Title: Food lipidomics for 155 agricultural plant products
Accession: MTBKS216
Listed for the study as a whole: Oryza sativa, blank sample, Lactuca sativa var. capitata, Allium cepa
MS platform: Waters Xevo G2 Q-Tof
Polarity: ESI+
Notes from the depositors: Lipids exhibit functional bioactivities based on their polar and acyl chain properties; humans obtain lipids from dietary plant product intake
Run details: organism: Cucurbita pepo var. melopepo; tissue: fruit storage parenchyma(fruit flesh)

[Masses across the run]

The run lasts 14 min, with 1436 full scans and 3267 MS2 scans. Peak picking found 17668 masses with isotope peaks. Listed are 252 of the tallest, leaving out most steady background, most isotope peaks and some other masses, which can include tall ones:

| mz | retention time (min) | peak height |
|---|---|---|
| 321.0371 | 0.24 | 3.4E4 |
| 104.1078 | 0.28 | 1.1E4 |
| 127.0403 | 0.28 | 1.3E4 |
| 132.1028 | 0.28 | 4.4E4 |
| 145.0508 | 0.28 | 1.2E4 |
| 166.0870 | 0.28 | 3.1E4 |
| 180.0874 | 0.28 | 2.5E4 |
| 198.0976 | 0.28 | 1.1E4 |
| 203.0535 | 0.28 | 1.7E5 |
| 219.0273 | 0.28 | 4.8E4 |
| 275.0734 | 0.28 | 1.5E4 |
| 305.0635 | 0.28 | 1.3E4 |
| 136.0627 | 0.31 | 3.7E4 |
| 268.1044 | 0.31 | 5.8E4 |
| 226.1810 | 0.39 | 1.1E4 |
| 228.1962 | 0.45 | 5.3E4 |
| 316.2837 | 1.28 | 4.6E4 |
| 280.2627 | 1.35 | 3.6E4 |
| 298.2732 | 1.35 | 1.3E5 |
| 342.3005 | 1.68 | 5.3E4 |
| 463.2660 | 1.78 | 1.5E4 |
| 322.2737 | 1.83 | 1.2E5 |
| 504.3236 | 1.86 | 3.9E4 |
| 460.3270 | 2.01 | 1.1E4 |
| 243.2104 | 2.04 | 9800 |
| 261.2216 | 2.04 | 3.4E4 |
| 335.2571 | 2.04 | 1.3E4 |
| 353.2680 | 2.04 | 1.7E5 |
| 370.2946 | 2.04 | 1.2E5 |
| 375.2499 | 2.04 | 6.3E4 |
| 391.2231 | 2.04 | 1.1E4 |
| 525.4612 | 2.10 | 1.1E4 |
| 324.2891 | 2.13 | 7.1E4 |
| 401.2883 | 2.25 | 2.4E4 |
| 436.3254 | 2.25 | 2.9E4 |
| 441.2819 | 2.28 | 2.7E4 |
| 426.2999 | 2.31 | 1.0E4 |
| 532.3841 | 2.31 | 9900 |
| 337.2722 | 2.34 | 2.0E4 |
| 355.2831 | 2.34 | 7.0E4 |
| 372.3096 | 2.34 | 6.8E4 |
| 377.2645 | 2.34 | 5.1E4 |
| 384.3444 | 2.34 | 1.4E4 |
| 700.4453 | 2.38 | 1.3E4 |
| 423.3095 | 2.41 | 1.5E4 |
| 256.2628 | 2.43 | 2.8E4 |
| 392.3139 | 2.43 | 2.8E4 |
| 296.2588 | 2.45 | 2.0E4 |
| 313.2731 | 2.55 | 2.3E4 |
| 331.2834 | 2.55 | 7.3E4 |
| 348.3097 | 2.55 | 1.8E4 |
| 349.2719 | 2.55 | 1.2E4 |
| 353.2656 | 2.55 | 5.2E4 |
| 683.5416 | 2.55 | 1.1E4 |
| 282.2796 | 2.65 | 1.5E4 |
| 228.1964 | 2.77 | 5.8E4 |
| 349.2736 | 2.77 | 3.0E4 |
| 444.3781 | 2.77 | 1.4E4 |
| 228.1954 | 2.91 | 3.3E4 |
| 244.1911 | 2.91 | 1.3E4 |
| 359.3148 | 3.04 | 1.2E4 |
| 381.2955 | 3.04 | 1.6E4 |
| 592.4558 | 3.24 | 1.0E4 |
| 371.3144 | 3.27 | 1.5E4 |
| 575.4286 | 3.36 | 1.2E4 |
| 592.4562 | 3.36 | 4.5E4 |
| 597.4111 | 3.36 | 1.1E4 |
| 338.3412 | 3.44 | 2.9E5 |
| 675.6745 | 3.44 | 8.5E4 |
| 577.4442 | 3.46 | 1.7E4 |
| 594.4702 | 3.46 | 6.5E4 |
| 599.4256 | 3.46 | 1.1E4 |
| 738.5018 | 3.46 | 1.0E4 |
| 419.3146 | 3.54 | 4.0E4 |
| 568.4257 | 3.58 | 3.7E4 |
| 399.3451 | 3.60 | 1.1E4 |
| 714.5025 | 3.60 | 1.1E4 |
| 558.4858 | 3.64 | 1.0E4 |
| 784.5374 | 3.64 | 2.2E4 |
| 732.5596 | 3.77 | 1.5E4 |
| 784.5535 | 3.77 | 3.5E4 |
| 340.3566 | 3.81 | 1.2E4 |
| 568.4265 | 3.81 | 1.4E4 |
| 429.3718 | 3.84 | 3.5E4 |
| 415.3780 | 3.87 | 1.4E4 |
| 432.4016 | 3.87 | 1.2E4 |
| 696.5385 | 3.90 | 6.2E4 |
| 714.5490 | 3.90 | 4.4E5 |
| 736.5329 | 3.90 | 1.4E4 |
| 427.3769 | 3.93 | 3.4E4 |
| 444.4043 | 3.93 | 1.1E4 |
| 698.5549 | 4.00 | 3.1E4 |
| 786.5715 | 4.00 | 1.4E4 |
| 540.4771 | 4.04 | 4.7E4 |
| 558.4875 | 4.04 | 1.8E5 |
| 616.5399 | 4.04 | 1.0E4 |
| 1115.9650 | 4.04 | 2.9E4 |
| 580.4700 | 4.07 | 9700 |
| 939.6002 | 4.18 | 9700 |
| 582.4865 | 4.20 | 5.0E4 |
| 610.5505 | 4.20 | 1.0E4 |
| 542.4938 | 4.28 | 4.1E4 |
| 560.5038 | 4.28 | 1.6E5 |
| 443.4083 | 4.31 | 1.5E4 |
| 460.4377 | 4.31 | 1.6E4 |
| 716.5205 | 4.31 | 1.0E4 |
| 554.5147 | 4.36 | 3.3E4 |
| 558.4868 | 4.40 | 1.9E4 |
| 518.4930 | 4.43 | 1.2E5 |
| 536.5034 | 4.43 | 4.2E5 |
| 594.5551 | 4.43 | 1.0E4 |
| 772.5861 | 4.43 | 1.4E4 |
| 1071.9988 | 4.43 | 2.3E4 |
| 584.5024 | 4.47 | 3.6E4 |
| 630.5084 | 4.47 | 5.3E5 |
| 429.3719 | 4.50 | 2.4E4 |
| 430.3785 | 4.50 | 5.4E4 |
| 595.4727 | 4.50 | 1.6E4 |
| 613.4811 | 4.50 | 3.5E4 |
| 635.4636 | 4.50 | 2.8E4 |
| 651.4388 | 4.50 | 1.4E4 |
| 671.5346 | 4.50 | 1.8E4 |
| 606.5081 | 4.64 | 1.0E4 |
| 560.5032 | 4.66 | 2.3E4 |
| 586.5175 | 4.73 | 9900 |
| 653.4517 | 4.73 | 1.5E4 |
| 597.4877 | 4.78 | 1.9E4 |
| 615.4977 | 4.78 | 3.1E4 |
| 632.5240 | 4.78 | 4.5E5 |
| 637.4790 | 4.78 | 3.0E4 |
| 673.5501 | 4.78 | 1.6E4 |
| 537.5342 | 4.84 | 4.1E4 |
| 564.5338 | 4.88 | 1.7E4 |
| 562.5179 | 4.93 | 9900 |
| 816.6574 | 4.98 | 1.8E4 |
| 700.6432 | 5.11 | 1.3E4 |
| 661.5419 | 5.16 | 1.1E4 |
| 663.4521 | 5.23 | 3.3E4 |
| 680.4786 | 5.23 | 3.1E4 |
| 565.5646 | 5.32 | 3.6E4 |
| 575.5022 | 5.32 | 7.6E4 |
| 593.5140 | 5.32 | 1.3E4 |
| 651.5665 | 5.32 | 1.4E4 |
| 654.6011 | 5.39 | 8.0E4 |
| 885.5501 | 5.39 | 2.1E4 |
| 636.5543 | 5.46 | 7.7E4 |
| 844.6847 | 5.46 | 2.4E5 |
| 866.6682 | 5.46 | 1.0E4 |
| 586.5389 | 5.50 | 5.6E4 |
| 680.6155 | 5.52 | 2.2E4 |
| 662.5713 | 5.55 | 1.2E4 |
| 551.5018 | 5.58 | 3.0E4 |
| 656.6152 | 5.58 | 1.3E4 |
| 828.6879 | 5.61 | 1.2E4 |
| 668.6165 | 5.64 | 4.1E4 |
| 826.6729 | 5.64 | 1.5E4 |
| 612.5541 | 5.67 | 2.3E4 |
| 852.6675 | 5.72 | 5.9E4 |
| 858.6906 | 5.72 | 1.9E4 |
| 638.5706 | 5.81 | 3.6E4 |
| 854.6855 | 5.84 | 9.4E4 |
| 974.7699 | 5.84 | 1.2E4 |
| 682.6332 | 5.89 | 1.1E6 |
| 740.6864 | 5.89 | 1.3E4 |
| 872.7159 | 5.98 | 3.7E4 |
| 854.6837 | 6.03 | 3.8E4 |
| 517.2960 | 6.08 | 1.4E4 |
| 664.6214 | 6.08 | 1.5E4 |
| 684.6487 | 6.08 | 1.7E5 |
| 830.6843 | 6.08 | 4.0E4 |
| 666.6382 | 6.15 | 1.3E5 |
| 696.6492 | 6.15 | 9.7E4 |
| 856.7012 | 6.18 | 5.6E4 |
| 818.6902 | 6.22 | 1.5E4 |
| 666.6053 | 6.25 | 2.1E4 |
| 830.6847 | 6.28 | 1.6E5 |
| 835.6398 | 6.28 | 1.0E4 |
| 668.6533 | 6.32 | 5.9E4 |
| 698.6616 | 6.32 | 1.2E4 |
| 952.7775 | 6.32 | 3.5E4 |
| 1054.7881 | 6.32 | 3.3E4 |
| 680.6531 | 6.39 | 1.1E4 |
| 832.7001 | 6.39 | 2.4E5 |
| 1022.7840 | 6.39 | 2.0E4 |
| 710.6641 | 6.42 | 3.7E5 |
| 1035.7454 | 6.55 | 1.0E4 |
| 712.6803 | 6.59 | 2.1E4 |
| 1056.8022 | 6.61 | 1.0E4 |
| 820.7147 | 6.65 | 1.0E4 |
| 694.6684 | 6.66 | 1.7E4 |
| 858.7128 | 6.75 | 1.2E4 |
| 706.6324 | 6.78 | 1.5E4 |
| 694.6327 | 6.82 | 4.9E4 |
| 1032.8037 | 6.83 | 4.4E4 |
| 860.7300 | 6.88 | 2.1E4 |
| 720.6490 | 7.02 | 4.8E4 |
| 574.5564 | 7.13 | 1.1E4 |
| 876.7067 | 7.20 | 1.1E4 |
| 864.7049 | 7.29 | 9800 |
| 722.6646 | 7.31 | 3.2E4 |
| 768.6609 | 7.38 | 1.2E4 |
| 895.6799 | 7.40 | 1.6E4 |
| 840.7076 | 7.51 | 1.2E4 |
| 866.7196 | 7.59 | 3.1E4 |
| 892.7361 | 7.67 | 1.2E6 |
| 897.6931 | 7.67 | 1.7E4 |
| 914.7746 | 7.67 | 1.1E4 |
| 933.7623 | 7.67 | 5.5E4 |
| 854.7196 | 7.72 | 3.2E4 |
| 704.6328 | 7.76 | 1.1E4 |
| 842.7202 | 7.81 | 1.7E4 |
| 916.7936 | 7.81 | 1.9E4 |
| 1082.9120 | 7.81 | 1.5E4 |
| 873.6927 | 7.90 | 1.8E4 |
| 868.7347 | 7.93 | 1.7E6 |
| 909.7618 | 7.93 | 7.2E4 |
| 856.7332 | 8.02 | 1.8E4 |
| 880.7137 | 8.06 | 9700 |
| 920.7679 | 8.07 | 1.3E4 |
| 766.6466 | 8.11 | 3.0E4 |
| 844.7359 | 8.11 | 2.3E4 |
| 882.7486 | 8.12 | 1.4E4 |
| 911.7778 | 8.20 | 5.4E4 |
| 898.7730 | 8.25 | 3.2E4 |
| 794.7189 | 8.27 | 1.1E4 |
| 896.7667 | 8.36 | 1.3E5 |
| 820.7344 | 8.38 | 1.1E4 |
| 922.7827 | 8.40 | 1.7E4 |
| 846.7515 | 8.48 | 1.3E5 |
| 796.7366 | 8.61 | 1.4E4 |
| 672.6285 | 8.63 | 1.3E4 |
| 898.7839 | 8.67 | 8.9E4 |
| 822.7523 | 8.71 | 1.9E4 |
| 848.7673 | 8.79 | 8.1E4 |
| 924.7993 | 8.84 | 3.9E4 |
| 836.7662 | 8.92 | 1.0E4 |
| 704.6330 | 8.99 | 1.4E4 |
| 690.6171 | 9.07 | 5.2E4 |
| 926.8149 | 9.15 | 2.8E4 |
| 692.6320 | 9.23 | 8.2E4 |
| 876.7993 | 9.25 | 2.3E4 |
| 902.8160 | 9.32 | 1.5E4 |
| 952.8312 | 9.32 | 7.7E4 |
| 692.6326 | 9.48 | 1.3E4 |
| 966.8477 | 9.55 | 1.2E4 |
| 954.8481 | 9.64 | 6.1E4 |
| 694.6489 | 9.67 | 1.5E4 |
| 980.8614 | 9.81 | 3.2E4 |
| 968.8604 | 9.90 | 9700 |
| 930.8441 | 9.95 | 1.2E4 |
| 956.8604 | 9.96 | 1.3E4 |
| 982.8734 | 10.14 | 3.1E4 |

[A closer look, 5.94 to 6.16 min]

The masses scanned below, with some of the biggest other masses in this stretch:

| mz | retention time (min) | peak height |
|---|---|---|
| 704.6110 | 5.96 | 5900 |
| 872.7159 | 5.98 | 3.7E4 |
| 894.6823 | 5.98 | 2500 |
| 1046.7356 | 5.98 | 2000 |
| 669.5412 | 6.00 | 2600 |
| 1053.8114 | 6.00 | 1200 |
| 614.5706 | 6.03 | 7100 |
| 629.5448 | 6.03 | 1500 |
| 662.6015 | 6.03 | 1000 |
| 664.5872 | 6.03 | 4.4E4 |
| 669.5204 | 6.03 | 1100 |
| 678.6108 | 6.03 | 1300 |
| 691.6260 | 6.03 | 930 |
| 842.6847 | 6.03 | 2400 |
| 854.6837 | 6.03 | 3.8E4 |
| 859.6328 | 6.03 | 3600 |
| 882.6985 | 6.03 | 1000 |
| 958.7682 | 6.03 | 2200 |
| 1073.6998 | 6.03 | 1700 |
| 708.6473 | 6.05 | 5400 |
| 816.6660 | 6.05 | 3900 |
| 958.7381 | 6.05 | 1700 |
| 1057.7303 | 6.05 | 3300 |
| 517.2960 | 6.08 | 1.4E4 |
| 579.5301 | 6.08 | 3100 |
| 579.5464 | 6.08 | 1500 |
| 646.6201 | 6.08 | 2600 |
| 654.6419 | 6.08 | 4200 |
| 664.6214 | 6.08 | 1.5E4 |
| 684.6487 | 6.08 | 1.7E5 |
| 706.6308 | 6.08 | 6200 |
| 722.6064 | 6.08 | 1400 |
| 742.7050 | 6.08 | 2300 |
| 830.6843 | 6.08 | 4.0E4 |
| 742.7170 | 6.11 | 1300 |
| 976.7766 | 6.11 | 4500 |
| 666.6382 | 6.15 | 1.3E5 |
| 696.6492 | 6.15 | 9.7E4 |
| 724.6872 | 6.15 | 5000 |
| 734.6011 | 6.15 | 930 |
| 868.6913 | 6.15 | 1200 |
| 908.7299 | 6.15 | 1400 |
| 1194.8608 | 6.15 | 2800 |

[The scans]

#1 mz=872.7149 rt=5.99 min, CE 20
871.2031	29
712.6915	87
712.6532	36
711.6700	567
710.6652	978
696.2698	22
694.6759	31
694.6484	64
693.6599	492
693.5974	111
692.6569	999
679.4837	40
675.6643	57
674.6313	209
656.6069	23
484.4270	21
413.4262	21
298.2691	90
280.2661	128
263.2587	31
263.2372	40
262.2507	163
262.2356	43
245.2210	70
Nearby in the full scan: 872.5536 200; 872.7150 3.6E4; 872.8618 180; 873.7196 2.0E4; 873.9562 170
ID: C50H98NO10+; most likely C50H97NO10 as [M+H]+. No structure assigned.
Fragment ions: 262.2356: C14H32NO3+; 262.2507: C18H32N+; 263.2372: C18H31O+; 280.2661: C18H34NO+; 674.6313: C40H84NO6+; 675.6643: C45H87O3+; 692.6569: C44H86NO4+; 693.5974: C43H81O6+; 694.6484: C47H84NO2+; 710.6652: C44H88NO5+; 711.6700: C48H87O3+; 712.6915: C48H90NO2+

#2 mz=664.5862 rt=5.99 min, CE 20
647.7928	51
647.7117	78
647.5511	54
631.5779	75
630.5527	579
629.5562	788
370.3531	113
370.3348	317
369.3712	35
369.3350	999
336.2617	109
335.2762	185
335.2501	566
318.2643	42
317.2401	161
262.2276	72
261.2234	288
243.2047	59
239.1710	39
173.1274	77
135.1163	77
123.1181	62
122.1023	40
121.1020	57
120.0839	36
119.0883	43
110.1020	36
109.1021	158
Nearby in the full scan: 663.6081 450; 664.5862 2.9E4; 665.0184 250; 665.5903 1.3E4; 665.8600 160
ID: Composition C41H78NO5+; not identified further. Class: Glycerolipids. A better scan would help confirm this.
Fragment ions: 109.1021: C8H13+; 121.1020: C9H13+; 123.1181: C9H15+; 135.1163: C10H15+; 261.2234: C18H29O+; 318.2643: C17H36NO4+; 369.3350: C23H45O3+; 370.3348: C22H44NO3+; 629.5562: C41H73O4+

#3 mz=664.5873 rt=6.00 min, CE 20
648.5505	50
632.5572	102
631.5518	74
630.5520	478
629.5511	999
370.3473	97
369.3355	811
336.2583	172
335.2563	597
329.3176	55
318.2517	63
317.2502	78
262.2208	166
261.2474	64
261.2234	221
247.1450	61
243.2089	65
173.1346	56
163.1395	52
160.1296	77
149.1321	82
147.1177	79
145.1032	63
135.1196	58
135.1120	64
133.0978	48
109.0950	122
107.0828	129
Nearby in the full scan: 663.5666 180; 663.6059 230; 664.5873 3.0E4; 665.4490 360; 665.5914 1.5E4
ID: Composition C41H78NO5+; not identified further.
Fragment ions: 147.1177: C11H15+; 149.1321: C11H17+; 243.2089: C18H27+; 261.2234: C18H29O+; 317.2502: C21H33O2+; 329.3176: C24H41+; 335.2563: C21H35O3+; 369.3355: C23H45O3+; 629.5511: C41H73O4+; 632.5572: C40H74NO4+; 648.5505: C40H74NO5+

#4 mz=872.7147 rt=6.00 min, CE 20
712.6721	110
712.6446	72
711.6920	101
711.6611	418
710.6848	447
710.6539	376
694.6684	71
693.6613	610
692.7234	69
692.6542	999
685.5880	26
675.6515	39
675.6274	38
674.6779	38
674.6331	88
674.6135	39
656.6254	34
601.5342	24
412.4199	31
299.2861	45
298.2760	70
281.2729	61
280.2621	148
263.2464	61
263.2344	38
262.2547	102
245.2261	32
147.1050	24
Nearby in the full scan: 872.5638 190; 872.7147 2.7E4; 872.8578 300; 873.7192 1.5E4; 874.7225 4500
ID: C50H98NO10+; most likely C50H97NO10 as [M+H]+. No structure assigned. Class: Sphingolipids.
Fragment ions: 262.2547: C18H32N+; 280.2621: C18H34NO+; 298.2760: C18H36NO2+; 674.6331: C40H84NO6+; 692.6542: C44H86NO4+; 692.7234: C46H94NO2+; 694.6684: C44H88NO4+; 710.6848: C48H88NO2+; 711.6611: C48H87O3+; 711.6920: C45H91O5+; 712.6446: C43H86NO6+

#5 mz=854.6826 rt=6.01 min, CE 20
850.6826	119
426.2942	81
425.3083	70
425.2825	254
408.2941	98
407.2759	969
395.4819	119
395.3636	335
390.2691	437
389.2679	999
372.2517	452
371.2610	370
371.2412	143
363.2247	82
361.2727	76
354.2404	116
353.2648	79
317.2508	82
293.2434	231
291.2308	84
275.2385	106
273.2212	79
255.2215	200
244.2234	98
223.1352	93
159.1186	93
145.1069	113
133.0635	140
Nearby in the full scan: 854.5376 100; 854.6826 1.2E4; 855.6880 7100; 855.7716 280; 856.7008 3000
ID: Composition C53H92NO7+; not identified further. Class: Steroids and steroid derivatives. A better scan would help confirm this.
Fragment ions: 133.0635: C9H9O+; 273.2212: C19H29O+; 275.2385: C19H31O+; 291.2308: C19H31O2+; 317.2508: C21H33O2+; 361.2727: C23H37O3+; 371.2412: C20H35O6+; 372.2517: C23H34NO3+; 389.2679: C24H37O4+; 395.3636: C29H47+; 408.2941: C20H42NO7+; 425.2825: C31H37O+

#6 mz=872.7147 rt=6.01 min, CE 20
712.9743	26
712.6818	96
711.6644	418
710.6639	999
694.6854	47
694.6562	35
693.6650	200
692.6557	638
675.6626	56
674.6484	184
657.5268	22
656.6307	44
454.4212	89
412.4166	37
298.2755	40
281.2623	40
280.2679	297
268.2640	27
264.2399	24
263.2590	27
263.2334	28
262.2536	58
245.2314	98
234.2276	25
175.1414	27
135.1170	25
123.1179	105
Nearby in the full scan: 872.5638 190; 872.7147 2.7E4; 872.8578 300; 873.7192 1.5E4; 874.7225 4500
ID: C50H98NO10+; most likely C50H97NO10 as [M+H]+. No structure assigned.
Fragment ions: 123.1179: C9H15+; 262.2536: C18H32N+; 298.2755: C18H36NO2+; 454.4212: C28H56NO3+; 674.6484: C44H84NO3+; 675.6626: C45H87O3+; 692.6557: C44H86NO4+; 694.6854: C48H88NO+; 710.6639: C44H88NO5+; 712.6818: C44H90NO5+

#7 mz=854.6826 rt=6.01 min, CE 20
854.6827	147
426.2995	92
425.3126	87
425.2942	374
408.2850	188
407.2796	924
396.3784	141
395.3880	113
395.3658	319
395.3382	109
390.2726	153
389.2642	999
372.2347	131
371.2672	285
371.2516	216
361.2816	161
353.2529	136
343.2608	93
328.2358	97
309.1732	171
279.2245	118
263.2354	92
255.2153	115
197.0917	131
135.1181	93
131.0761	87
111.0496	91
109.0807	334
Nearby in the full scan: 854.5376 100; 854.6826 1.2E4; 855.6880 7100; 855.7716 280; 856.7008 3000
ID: Composition C53H92NO7+; not identified further. A better scan would help confirm this.
Fragment ions: 135.1181: C10H15+; 263.2354: C18H31O+; 343.2608: C23H35O2+; 353.2529: C17H37O7+; 395.3658: C29H47+; 395.3880: C26H51O2+; 407.2796: C24H39O5+; 854.6827: C53H92NO7+ precursor

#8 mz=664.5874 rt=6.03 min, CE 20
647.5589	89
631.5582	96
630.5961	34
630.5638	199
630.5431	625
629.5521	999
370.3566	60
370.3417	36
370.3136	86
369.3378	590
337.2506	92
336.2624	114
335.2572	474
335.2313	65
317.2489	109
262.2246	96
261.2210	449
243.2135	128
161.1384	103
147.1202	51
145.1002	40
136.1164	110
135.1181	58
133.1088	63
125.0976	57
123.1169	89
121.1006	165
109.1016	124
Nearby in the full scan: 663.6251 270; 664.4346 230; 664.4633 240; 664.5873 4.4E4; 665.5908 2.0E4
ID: Composition C41H78NO5+; not identified further. A better scan would help confirm this.
Fragment ions: 109.1016: C8H13+; 121.1006: C9H13+; 123.1169: C9H15+; 125.0976: C8H13O+; 135.1181: C10H15+; 145.1002: C11H13+; 261.2210: C18H29O+; 317.2489: C21H33O2+; 335.2572: C21H35O3+; 337.2506: C24H33O+; 369.3378: C23H45O3+; 629.5521: C41H73O4+; 630.5431: C40H72NO4+; 647.5589: C41H75O5+

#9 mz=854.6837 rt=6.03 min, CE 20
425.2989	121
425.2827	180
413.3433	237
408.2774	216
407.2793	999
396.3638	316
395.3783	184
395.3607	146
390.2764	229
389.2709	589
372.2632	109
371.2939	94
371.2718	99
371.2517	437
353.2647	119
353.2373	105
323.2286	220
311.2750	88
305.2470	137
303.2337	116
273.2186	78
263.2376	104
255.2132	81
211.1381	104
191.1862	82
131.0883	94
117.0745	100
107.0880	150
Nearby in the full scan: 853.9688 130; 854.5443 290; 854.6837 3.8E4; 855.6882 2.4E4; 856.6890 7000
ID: Composition C53H92NO7+; not identified further. Class: Steroids and steroid derivatives. A better scan would help confirm this.
Fragment ions: 255.2132: C19H27+; 263.2376: C18H31O+; 273.2186: C19H29O+; 303.2337: C20H31O2+; 305.2470: C20H33O2+; 311.2750: C23H35+; 371.2718: C28H35+; 371.2939: C25H39O2+; 389.2709: C24H37O4+; 396.3638: C28H46N+; 407.2793: C24H39O5+; 408.2774: C23H38NO5+; 413.3433: C28H45O2+; 425.2827: C31H37O+

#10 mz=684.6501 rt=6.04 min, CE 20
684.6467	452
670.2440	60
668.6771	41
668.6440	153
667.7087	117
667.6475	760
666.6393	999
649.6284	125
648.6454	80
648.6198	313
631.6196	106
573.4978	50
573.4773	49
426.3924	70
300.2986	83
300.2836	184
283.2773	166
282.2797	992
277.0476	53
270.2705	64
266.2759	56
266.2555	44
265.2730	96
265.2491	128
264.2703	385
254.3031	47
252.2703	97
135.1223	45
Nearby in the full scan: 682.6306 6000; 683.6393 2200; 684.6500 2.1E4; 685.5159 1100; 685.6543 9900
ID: A weak lead: Cer 42:0;O4, C42H85NO5, [M+H]+.
Fragment ions: 252.2703: C17H34N+; 264.2703: C18H34N+; 282.2797: C18H36NO+; 426.3924: C26H52NO3+; 666.6393: C42H84NO4+; 684.6467: C42H86NO5+ precursor

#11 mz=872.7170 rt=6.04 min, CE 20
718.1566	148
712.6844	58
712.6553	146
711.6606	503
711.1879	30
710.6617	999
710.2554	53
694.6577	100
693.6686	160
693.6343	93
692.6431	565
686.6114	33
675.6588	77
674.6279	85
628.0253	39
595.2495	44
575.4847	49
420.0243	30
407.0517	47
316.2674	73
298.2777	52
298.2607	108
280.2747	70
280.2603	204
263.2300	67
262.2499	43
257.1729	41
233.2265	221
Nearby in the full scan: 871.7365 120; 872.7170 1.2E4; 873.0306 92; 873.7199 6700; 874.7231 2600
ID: C50H98NO10+; most likely C50H97NO10 as [M+H]+. No structure assigned.
Fragment ions: 233.2265: C17H29+; 257.1729: C14H25O4+; 575.4847: C33H67O7+; 674.6279: C40H84NO6+; 675.6588: C45H87O3+; 693.6343: C44H85O5+; 693.6686: C45H89O4+; 710.6617: C44H88NO5+; 711.6606: C48H87O3+; 712.6553: C47H86NO3+; 712.6844: C44H90NO5+

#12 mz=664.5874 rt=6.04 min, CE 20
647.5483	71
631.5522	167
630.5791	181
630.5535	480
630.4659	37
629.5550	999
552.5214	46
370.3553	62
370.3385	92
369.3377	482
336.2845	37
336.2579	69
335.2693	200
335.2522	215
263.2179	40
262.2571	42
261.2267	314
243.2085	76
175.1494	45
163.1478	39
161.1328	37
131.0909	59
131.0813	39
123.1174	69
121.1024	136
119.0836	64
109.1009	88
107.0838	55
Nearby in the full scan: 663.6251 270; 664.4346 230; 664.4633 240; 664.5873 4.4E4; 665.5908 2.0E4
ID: Composition C41H78NO5+; not identified further. Class: Glycerolipids. A better scan would help confirm this.
Fragment ions: 109.1009: C8H13+; 121.1024: C9H13+; 123.1174: C9H15+; 175.1494: C13H19+; 243.2085: C18H27+; 369.3377: C23H45O3+; 629.5550: C41H73O4+

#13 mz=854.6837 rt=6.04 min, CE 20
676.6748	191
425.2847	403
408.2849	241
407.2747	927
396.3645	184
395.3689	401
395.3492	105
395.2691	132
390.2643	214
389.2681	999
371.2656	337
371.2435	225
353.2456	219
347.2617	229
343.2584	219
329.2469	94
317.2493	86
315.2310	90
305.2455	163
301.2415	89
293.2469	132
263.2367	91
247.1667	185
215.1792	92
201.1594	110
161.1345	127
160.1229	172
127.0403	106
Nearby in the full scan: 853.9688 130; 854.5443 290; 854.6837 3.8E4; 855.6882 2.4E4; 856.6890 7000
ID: Ion formula probably C53H92NO7+.
Fragment ions: 127.0403: C6H7O3+; 215.1792: C16H23+; 263.2367: C18H31O+; 293.2469: C19H33O2+; 305.2455: C20H33O2+; 315.2310: C21H31O2+; 317.2493: C21H33O2+; 329.2469: C22H33O2+; 353.2456: C24H33O2+; 371.2435: C20H35O6+; 389.2681: C24H37O4+; 390.2643: C23H36NO4+; 395.3492: C25H47O3+; 395.3689: C29H47+; 396.3645: C28H46N+; 407.2747: C31H35+; 425.2847: C31H37O+; 676.6748: C48H86N+

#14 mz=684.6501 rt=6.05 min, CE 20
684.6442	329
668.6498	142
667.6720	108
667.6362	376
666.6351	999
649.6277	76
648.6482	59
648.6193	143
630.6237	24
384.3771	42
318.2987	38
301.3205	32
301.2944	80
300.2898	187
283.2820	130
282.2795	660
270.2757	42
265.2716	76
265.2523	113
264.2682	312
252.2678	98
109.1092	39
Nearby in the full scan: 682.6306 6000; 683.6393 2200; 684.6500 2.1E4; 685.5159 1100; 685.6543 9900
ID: A weak lead: Cer 42:0;O4, C42H85NO5, [M+H]+.
Fragment ions: 252.2678: C17H34N+; 264.2682: C18H34N+; 265.2523: C18H33O+; 282.2795: C18H36NO+; 300.2898: C18H38NO2+; 666.6351: C42H84NO4+; 684.6442: C42H86NO5+ precursor

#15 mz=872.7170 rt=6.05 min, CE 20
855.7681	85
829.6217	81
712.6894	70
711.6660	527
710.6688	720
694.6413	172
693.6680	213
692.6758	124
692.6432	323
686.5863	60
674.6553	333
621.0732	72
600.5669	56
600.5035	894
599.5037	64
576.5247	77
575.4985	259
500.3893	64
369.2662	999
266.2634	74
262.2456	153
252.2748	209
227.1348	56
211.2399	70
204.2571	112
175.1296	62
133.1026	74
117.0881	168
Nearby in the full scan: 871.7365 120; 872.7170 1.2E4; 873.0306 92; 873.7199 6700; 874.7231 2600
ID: Ion formula probably C50H98NO10+.
Fragment ions: 133.1026: C10H13+; 211.2399: C15H31+; 576.5247: C33H70NO6+; 674.6553: C48H84N+; 686.5863: C40H80NO7+; 692.6758: C48H86NO+; 694.6413: C43H84NO5+; 710.6688: C44H88NO5+; 711.6660: C48H87O3+

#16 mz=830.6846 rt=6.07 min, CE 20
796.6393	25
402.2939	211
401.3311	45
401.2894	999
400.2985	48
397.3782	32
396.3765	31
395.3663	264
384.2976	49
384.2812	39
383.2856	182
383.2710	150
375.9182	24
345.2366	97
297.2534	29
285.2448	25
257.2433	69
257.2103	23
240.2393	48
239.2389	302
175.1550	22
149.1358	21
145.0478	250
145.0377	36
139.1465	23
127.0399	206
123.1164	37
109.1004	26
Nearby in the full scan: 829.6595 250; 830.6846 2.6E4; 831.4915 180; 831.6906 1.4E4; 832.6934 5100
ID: C51H92NO7+; most likely C51H88O7 as [M+NH4]+. No structure assigned.
Fragment ions: 127.0399: C6H7O3+; 239.2389: C16H31O+; 383.2710: C29H35+; 395.3663: C29H47+; 400.2985: C29H38N+; 401.2894: C22H41O6+

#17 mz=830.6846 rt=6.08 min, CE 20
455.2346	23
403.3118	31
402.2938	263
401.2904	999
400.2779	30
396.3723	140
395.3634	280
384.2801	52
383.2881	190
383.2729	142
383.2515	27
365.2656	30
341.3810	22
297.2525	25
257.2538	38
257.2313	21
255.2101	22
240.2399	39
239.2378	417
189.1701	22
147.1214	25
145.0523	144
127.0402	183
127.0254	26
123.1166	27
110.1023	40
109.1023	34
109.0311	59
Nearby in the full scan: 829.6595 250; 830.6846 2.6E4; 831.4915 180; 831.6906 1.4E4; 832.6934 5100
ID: C51H92NO7+; most likely C51H88O7 as [M+NH4]+. No structure assigned.
Fragment ions: 127.0402: C6H7O3+; 239.2378: C16H31O+; 383.2729: C29H35+; 395.3634: C29H47+; 401.2904: C22H41O6+

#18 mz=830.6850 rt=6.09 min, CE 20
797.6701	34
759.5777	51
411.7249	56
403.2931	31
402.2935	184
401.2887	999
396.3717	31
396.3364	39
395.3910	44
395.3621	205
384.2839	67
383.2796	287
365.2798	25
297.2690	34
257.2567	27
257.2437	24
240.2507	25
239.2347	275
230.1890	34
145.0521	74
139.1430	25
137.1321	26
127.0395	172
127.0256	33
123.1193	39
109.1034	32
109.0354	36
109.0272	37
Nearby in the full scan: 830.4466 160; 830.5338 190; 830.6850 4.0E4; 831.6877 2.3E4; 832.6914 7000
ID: C51H92NO7+; most likely C51H88O7 as [M+NH4]+. No structure assigned. Class: Steroids and steroid derivatives.
Fragment ions: 127.0395: C6H7O3+; 239.2347: C16H31O+; 383.2796: C22H39O5+; 395.3910: C26H51O2+; 401.2887: C22H41O6+

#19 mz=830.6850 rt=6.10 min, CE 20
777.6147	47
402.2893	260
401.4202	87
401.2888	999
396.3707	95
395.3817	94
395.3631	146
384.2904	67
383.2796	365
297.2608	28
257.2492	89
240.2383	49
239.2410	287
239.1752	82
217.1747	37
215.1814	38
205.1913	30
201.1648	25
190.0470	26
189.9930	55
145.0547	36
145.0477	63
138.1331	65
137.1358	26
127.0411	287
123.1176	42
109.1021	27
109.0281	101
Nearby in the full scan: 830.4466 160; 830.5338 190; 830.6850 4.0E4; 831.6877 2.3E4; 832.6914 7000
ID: Composition C51H92NO7+; not identified further. Class: Steroids and steroid derivatives.
Fragment ions: 109.0281: C6H5O2+; 123.1176: C9H15+; 257.2492: C16H33O2+; 383.2796: C22H39O5+; 384.2904: C25H38NO2+; 401.2888: C22H41O6+

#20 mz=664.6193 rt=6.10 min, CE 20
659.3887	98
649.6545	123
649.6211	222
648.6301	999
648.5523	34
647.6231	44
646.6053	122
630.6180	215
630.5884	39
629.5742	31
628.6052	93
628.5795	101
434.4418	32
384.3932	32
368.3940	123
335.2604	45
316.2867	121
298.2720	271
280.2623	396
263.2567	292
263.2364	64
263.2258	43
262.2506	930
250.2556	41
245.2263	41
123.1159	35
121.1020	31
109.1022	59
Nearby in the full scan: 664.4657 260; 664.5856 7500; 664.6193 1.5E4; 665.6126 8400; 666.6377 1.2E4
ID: Composition C42H82NO4+; not identified further.

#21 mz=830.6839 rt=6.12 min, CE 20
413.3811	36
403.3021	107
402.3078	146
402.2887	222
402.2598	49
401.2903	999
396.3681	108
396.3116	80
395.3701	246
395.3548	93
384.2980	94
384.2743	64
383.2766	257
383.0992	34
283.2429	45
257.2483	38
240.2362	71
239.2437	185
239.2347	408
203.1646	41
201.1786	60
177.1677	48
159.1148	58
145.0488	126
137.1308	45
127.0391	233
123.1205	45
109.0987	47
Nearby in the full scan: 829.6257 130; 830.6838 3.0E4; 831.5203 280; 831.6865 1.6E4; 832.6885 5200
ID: Composition C51H92NO7+; not identified further.
Fragment ions: 127.0391: C6H7O3+; 145.0488: C6H9O4+; 203.1646: C11H23O3+; 239.2347: C16H31O+; 283.2429: C21H31+; 384.2743: C21H38NO5+; 395.3701: C29H47+; 396.3116: C23H42NO4+; 401.2903: C22H41O6+; 402.2887: C21H40NO6+

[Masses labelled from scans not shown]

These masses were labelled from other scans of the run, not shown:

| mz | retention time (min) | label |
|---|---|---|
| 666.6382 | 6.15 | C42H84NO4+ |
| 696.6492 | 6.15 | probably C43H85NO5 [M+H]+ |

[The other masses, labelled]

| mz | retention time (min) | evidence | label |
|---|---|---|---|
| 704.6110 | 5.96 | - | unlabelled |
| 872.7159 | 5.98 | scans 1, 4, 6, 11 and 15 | probably C50H97NO10 [M+H]+ |
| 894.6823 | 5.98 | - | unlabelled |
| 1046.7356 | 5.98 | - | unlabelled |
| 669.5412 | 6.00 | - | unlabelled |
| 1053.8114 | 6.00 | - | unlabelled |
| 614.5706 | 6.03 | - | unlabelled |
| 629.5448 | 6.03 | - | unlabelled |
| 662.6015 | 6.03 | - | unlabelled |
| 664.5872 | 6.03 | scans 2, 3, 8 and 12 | probably C41H78NO5+ |
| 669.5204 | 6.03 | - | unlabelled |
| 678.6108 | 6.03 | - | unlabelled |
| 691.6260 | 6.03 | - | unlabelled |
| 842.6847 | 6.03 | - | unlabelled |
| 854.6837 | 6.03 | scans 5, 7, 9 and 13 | probably C53H92NO7+ |
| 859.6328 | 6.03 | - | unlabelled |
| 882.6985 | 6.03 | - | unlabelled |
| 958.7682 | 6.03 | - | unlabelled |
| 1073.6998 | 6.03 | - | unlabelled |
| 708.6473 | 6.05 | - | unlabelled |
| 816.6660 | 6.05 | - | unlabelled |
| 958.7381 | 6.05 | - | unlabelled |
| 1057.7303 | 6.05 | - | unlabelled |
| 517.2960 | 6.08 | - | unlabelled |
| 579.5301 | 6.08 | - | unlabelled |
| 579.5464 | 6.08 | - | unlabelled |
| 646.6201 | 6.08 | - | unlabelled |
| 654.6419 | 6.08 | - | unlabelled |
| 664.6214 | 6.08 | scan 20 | probably C42H82NO4+ |
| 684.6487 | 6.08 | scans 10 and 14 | tentatively Cer 42:0;O4, C42H85NO5 [M+H]+ |
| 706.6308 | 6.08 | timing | probably [M+Na]+ of the molecule that gives 684.6487 (tentatively Cer 42:0;O4) |
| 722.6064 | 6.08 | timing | probably [M+K]+ of the molecule that gives 684.6487 (tentatively Cer 42:0;O4) |
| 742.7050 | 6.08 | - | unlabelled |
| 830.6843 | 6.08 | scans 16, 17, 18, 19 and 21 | probably C51H88O7 [M+NH4]+ |
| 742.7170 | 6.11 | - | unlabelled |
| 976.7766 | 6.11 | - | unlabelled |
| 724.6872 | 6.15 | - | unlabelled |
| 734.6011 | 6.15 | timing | probably [M+K]+ of the molecule that gives 696.6492 (C43H85NO5) |
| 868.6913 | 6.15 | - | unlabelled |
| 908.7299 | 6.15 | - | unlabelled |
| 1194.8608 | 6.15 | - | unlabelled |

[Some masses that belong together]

- At 6.08 min, 3 masses probably come from one molecule, tentatively Cer 42:0;O4 (C42H85NO5): 684.6487 [M+H]+, 706.6308 [M+Na]+ and 722.6064 [M+K]+.
- At 6.15 min, 2 masses probably come from one molecule, C43H85NO5: 696.6492 [M+H]+ and 734.6011 [M+K]+.